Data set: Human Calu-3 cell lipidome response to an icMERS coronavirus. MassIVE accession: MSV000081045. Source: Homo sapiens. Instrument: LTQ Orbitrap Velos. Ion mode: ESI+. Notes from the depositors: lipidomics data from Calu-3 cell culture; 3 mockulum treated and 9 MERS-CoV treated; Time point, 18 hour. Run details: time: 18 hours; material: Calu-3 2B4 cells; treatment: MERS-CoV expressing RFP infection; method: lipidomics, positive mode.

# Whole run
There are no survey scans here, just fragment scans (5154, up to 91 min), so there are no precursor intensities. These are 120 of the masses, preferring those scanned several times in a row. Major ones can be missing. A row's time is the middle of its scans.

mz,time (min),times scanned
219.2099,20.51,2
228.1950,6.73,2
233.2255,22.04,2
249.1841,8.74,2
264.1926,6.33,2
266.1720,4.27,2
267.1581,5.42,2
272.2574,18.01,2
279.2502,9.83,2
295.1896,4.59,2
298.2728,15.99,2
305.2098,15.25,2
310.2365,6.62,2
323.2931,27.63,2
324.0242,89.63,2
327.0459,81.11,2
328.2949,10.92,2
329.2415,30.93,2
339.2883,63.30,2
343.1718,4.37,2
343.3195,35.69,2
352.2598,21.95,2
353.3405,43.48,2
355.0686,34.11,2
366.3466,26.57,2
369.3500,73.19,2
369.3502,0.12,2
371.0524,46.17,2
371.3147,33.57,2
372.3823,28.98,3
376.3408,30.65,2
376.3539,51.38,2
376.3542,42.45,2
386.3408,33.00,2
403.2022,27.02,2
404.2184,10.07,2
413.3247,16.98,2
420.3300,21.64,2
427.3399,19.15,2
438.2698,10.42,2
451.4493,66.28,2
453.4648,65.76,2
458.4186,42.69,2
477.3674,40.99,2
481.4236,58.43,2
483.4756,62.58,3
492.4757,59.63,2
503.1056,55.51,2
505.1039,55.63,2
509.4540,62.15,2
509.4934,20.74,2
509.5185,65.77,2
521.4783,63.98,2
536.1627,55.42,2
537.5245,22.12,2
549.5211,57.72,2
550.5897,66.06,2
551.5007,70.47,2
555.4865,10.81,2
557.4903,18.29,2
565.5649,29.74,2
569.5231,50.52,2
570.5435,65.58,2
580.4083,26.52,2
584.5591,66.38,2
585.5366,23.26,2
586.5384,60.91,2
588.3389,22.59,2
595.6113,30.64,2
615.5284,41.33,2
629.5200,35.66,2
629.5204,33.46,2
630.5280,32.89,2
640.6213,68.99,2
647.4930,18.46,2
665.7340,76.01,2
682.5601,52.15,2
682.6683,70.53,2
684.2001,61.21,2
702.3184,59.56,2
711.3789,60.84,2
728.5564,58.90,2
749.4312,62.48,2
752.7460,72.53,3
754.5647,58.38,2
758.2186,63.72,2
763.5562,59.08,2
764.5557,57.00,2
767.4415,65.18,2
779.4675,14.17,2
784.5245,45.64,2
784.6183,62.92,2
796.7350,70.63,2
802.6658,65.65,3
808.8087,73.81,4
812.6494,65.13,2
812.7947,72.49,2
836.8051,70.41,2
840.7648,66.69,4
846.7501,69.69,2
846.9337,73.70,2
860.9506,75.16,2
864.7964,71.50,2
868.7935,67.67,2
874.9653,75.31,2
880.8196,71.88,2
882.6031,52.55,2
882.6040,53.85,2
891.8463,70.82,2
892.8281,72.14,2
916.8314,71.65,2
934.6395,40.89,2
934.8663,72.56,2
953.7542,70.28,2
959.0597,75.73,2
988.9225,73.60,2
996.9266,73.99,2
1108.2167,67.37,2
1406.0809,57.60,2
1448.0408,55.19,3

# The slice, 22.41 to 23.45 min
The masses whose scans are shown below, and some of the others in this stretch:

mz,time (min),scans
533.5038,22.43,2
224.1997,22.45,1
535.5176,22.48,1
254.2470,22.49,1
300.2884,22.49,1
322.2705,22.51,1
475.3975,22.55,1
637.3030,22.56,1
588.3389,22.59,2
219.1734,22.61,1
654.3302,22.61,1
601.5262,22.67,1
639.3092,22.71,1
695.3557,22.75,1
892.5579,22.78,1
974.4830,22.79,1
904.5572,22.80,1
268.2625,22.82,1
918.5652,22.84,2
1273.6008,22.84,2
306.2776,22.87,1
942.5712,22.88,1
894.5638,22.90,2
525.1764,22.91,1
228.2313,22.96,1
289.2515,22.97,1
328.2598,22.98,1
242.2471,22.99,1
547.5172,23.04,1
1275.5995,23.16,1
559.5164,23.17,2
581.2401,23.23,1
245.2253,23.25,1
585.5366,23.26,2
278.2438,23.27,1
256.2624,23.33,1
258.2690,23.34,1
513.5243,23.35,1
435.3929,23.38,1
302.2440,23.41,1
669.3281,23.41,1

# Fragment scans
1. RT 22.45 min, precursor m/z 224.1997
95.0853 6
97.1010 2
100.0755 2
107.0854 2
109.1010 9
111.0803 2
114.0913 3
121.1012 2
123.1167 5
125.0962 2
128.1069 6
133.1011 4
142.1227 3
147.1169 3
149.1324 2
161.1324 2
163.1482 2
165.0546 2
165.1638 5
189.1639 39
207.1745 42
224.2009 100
Tentatively the lipid FA 14:2 amide (C14H25NO, [M+H]+). Confidence 0.75.
Annotated peaks:
224.2009 precursor
207.1745 C14H23O+ (loss of NH3)
189.1639 C14H21+ (loss of H2O + NH3)
165.1638 C12H21+ (loss of C2H5NO)
163.1482 C12H19+ (loss of C2H7NO)
161.1324 C12H17+
149.1324 C11H17+ (loss of C3H9NO)
147.1169 C11H15+
142.1227 C8H16NO+ (loss of C6H10)
128.1069 C7H14NO+ (loss of C7H12)
125.0962 C8H13O+ (loss of C6H13N)
123.1167 C9H15+ (loss of C5H11NO)
121.1012 C9H13+ (loss of C5H13NO)
114.0913 C6H12NO+ (loss of C8H14)
111.0803 C7H11O+ (loss of C7H15N)
109.1010 C8H13+ (loss of C6H13NO)
107.0854 C8H11+ (loss of C6H15NO)
97.1010 C7H13+ (loss of C7H13NO)
95.0853 C7H11+ (loss of C7H15NO)

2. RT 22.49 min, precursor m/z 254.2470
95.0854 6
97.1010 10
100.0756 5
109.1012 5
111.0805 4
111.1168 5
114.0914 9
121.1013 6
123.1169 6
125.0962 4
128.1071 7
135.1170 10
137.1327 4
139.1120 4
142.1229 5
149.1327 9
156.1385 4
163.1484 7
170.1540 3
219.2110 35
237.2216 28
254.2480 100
Ion C16H32NO+, likely [M+H]+ of C16H31NO; structure open. Confidence 0.91. Class: Fatty Acyls.
Annotated peaks:
254.2480 precursor
237.2216 C16H29O+ (loss of NH3)
219.2110 C16H27+ (loss of H2O + NH3)
170.1540 C10H20NO+ (loss of C6H12)
156.1385 C9H18NO+ (loss of C7H14)
142.1229 C8H16NO+ (loss of C8H16)
139.1120 C9H15O+ (loss of C7H17N)
137.1327 C10H17+ (loss of C6H15NO)
135.1170 C10H15+
128.1071 C7H14NO+ (loss of C9H18)
125.0962 C8H13O+ (loss of C8H19N)
123.1169 C9H15+ (loss of C7H17NO)
121.1013 C9H13+
114.0914 C6H12NO+ (loss of C10H20)
111.1168 C8H15+ (loss of C8H17NO)
111.0805 C7H11O+ (loss of C9H21N)
109.1012 C8H13+ (loss of C8H19NO)
100.0756 C5H10NO+ (loss of C11H22)
97.1010 C7H13+ (loss of C9H19NO)
95.0854 C7H11+ (loss of C9H21NO)

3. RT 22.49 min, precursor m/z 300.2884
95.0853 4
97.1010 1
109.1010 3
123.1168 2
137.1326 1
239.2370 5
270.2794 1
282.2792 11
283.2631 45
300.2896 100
[M+H]+ of C18H37NO2; probably Palmitoylethanolamide, CCCCCCCCCCCCCCCC(=O)NCCO or a near isomer. Confidence 0.74. Class: Organonitrogen compounds.
Annotated peaks:
300.2896 precursor
283.2631 C18H35O2+ (loss of NH3)
282.2792 C18H36NO+ (loss of H2O)
239.2370 C16H31O+ (loss of C2H7NO)
109.1010 C8H13+
95.0853 C7H11+

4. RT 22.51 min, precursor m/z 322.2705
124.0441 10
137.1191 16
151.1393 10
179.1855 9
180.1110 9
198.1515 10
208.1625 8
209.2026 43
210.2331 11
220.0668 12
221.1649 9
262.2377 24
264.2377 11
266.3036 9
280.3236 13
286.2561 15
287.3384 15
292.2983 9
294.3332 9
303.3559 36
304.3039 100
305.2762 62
Elutes with scan 3, and together they fit one molecule, C18H37NO2, as [M+H]+ there and [M+Na]+ here. The ion is then C18H37NNaO2+.

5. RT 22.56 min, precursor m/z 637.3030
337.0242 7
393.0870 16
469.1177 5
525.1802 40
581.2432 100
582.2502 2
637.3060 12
Ion formula probably C33H51O8P2+. Another ion of the same compound would help confirm this. Confidence 0.64.
Annotated peaks:
637.3060 precursor
581.2432 C29H43O8P2+ (loss of C4H8)
525.1802 C25H35O8P2+ (loss of C8H16)
469.1177 C21H27O8P2+ (loss of C12H24)
393.0870 C15H23O8P2+
337.0242 C11H15O8P2+

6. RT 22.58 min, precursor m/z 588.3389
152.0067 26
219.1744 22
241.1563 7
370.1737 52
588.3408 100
[M+Na]+ of C33H47N3O5, probably CC(C)(C)c1cc(Cn2c(=O)[nH]c(=O)n(Cc3cc(C(C)(C)C)c(O)c(C(C)(C)C)c3)c2=O)cc(C(C)(C)C)c1O. Confidence 0.75. Class: Benzene and substituted derivatives.
Annotated peaks:
588.3408 precursor
370.1737 C18H25N3NaO4+
241.1563 C15H22NaO+
219.1744 C15H23O+ (piece *Cc1cc(C(C)(C)C)c(O)c(C(C)(C)C)c1)
152.0067 C3H3N3NaO3+
Structure candidates for C33H47N3O5 [M+Na]+, most likely first:
CC(C)(C)c1cc(Cn2c(=O)[nH]c(=O)n(Cc3cc(C(C)(C)C)c(O)c(C(C)(C)C)c3)c2=O)cc(C(C)(C)C)c1O: 75%
other: 25%

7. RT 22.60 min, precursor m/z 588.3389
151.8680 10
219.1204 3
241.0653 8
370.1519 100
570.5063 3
[M+Na]+ of C33H47N3O5, probably CC(C)(C)c1cc(Cn2c(=O)[nH]c(=O)n(Cc3cc(C(C)(C)C)c(O)c(C(C)(C)C)c3)c2=O)cc(C(C)(C)C)c1O. Confidence 0.71. Class: Benzene and substituted derivatives. This scan alone may not settle the call.
Annotated peaks:
370.1519 C21H21N3NaO2+
Structure candidates for C33H47N3O5 [M+Na]+, most likely first:
CC(C)(C)c1cc(Cn2c(=O)[nH]c(=O)n(Cc3cc(C(C)(C)C)c(O)c(C(C)(C)C)c3)c2=O)cc(C(C)(C)C)c1O: 71%
other: 29%

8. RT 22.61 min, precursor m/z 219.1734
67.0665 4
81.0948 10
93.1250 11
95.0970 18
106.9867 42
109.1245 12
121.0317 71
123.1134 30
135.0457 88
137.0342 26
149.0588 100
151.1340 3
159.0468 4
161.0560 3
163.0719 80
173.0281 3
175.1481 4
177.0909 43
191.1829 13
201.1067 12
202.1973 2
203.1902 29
Ion formula probably C15H23O+. This scan alone may not settle the call. Some main peaks are unassigned, so the spectrum may be mixed.

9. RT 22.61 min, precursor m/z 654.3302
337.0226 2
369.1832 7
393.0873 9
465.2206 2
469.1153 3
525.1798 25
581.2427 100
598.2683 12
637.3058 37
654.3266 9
Ion formula probably C33H54NO8P2+. Confidence 0.58.
Annotated peaks:
654.3266 precursor
637.3058 C33H51O8P2+ (loss of NH3)
598.2683 C29H46NO8P2+ (loss of C4H8)
581.2427 C29H43O8P2+ (loss of C4H11N)
525.1798 C25H35O8P2+ (loss of C8H19N)
393.0873 C15H23O8P2+
369.1832 C19H30O5P+
Structure candidates for C33H50O8P2 [M+NH4]+, most likely first:
CC(C)(C)c1ccc(OP2(=O)OCC3(CO2)COP(=O)(Oc2ccc(C(C)(C)C)cc2C(C)(C)C)OC3)c(C(C)(C)C)c1: 33%
other: 67%

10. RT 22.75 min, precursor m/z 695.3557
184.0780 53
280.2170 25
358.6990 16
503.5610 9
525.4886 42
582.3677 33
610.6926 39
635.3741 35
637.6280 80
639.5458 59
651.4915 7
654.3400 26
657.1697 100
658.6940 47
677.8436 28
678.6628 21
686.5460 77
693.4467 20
Ion formula probably C35H57N2O8P2+. Another ion of the same compound would help confirm this. Some main peaks are unassigned, so the spectrum may be mixed.

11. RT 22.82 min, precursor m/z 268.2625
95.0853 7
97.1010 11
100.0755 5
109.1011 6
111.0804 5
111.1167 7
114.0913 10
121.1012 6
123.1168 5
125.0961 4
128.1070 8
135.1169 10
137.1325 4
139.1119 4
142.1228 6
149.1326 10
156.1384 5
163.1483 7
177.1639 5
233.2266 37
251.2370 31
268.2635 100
Tentatively the lipid FA 17:1 amide (C17H33NO, [M+H]+). Confidence 0.57.
Annotated peaks:
268.2635 precursor
251.2370 C17H31O+ (loss of NH3)
233.2266 C17H29+ (loss of H2O + NH3)
156.1384 C9H18NO+ (loss of C8H16)
142.1228 C8H16NO+ (loss of C9H18)
139.1119 C9H15O+ (loss of C8H19N)
137.1325 C10H17+ (loss of C7H17NO)
135.1169 C10H15+
128.1070 C7H14NO+ (loss of C10H20)
125.0961 C8H13O+ (loss of C9H21N)
123.1168 C9H15+ (loss of C8H19NO)
121.1012 C9H13+
114.0913 C6H12NO+ (loss of C11H22)
111.1167 C8H15+ (loss of C9H19NO)
111.0804 C7H11O+ (loss of C10H23N)
109.1011 C8H13+ (loss of C9H21NO)
100.0755 C5H10NO+ (loss of C12H24)
97.1010 C7H13+ (loss of C10H21NO)
95.0853 C7H11+ (loss of C10H23NO)

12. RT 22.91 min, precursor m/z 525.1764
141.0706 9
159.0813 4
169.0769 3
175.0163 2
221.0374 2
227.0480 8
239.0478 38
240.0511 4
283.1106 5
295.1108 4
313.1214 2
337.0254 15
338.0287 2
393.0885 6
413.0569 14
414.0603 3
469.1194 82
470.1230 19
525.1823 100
Ion formula probably C25H35O8P2+. This scan alone may not settle the call. Confidence 0.72.
Annotated peaks:
525.1823 precursor
469.1194 C21H27O8P2+ (loss of C4H8)
413.0569 C17H19O8P2+ (loss of C8H16)
393.0885 C22H18O5P+
337.0254 C11H15O8P2+ (loss of C14H20)
239.0478 C11H12O4P+
159.0813 C11H11O+
141.0706 C11H9+
Structure candidates for C25H34O8P2 [M+H]+, most likely first:
CC(C)(C)c1ccc(OP2(=O)OCC3(CO2)COP(=O)(Oc2ccc(C(C)(C)C)cc2)OC3)cc1 (in silico): 8%
CC(C)(C)c1ccccc1OP1(=O)OCC2(CO1)COP(=O)(Oc1ccccc1C(C)(C)C)OC2 (in silico): 3%
other: 89%

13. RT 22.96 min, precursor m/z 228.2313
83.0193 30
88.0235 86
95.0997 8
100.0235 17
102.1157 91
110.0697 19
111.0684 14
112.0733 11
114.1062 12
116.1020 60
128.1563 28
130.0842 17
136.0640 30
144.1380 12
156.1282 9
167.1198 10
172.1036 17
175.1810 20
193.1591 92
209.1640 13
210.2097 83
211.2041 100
Ion formula probably C14H30NO+. Some main peaks are unassigned, so the spectrum may be mixed.

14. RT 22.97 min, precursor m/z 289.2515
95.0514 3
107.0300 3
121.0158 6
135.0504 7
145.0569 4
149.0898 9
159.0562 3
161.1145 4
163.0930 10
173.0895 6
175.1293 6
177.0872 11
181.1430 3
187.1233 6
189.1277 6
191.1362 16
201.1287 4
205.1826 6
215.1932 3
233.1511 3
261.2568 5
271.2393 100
Ion formula probably C20H33O+.

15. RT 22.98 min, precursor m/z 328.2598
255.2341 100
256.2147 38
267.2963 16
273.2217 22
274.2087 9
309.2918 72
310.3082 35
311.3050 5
Composition C20H35NNaO+; not identified further. Another ion of the same compound would help confirm this. Some main peaks are unassigned, so the spectrum may be mixed.

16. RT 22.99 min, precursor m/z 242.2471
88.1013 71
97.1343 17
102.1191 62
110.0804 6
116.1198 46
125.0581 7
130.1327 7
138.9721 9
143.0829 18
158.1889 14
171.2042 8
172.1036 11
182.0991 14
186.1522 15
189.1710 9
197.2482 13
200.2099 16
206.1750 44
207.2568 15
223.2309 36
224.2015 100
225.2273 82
Ion formula probably C15H32NO+. Some main peaks are unassigned, so the spectrum may be mixed.

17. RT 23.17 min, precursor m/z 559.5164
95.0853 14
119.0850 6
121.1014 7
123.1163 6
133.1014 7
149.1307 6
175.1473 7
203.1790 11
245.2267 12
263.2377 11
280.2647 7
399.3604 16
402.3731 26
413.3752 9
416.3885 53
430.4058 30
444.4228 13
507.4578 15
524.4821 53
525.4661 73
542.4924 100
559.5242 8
Ion formula probably C36H67N2O2+. Confidence 0.81.
Annotated peaks:
559.5242 precursor
542.4924 C36H64NO2+ (loss of NH3)
524.4821 C36H62NO+ (loss of H2O + NH3)
430.4058 C29H52NO+ (loss of C7H15NO)
416.3885 C28H50NO+ (loss of C8H17NO)
402.3731 C27H48NO+ (loss of C9H19NO)
399.3604 C28H47O+ (loss of C8H20N2O)
280.2647 C18H34NO+
263.2377 C18H31O+
245.2267 C18H29+
203.1790 C15H23+
175.1473 C13H19+
133.1014 C10H13+
123.1163 C9H15+
121.1014 C9H13+
119.0850 C9H11+
95.0853 C7H11+

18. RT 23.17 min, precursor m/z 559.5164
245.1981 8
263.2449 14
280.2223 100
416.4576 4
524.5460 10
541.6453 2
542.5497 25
Ion formula probably C36H67N2O2+. This scan alone may not settle the call. Some main peaks are unassigned, so the spectrum may be mixed.

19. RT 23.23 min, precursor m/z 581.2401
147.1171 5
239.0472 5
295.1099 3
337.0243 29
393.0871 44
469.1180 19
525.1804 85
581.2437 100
Losses from the precursor: C4H8 to 525.1804. Low-mass fragments fit 147.1171 C11H15+. Formula candidates: C29H43O8P2+ 0.19; C23H42NaO15+ 0.11.

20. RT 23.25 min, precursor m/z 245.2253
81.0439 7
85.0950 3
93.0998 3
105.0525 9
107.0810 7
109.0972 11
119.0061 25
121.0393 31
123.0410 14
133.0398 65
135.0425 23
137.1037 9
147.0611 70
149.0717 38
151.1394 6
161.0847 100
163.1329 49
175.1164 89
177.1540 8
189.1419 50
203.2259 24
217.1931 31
Composition C18H29+; not identified further. This scan alone may not settle the call. Some main peaks are unassigned, so the spectrum may be mixed.

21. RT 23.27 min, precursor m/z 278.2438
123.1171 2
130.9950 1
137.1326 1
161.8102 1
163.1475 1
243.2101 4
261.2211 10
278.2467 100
Ion formula probably C16H33NNaO+. Another ion of the same compound would help confirm this.

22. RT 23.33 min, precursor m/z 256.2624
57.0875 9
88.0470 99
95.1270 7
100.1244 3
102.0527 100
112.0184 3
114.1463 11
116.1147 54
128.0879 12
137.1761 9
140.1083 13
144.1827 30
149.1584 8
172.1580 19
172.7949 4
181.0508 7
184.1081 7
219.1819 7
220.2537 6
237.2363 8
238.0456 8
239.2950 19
Ion formula probably C16H34NO+. Some main peaks are unassigned, so the spectrum may be mixed.

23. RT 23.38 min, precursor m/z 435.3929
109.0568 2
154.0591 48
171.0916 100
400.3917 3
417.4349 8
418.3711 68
Composition C27H51N2O2+; not identified further. This scan alone may not settle the call.

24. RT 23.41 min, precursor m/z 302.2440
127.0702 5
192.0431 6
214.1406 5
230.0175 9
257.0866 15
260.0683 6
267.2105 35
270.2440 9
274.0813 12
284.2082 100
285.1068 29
Composition C18H33NNaO+; not identified further. Another ion of the same compound would help confirm this.

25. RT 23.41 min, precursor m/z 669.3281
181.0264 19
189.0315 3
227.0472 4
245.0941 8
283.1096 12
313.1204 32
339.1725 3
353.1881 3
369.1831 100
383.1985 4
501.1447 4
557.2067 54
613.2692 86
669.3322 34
Losses from the precursor: C4H8 to 613.2692. Formula candidates: C41H46N2NaO5+ 0.19.

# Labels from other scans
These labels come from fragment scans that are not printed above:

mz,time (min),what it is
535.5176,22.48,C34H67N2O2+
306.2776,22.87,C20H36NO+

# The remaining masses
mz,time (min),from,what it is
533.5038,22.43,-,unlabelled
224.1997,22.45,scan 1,"tentatively FA 14:2 amide, C14H25NO [M+H]+"
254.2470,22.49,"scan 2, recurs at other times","probably C16H31NO [M+H]+ (perhaps background, or a peak's tail)"
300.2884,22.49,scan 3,"likely Palmitoylethanolamide or an isomer, C18H37NO2 [M+H]+"
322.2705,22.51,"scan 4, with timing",probably [M+Na]+ of the molecule that gives 300.2884 (likely Palmitoylethanolamide or an isomer)
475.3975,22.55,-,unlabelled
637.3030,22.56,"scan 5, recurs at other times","tentatively C33H51O8P2+ (perhaps background, or a peak's tail)"
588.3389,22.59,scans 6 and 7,"likely CC(C)(C)c1cc(Cn2c(=O)[nH]c(=O)n(Cc3cc(C(C)(C)C)c(O)c(C(C)(C)C)c3)c2=O)cc(C(C)(C)C)c1O, C33H47N3O5 [M+Na]+, usually a lab contaminant"
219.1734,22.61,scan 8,tentatively C15H23O+ (the spectrum may be mixed)
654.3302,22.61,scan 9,tentatively C33H54NO8P2+
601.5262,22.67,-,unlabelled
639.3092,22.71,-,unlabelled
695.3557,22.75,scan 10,tentatively C35H57N2O8P2+ (the spectrum may be mixed)
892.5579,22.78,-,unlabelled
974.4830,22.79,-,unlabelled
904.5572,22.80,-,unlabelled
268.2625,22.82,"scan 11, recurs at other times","tentatively FA 17:1 amide, C17H33NO [M+H]+, usually a lab contaminant (perhaps background, or a peak's tail)"
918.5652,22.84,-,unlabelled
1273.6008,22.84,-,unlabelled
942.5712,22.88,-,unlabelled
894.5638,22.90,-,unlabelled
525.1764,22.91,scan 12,tentatively C25H35O8P2+
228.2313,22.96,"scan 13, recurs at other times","tentatively C14H30NO+ (the spectrum may be mixed) (perhaps background, or a peak's tail)"
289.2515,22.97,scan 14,tentatively C20H33O+
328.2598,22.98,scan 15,probably C20H35NNaO+ (the spectrum may be mixed)
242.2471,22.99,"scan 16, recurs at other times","tentatively C15H32NO+ (the spectrum may be mixed) (perhaps background, or a peak's tail)"
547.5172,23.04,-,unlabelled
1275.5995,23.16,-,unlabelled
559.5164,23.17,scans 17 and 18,tentatively C36H67N2O2+
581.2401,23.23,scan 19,unlabelled
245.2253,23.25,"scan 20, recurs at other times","probably C18H29+ (the spectrum may be mixed) (perhaps background, or a peak's tail)"
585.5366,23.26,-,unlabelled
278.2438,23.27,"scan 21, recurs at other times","tentatively C16H33NNaO+ (perhaps background, or a peak's tail)"
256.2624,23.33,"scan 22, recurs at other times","tentatively C16H34NO+ (the spectrum may be mixed) (perhaps background, or a peak's tail)"
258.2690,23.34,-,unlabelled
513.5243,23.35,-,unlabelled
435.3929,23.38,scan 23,probably C27H51N2O2+
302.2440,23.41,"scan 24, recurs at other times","probably C18H33NNaO+ (perhaps background, or a peak's tail)"
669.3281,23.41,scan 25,unlabelled

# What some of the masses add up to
- At 22.49 min, 2 masses probably come from one molecule, likely Palmitoylethanolamide or an isomer (C18H37NO2): 300.2884 [M+H]+ and 322.2705 [M+Na]+.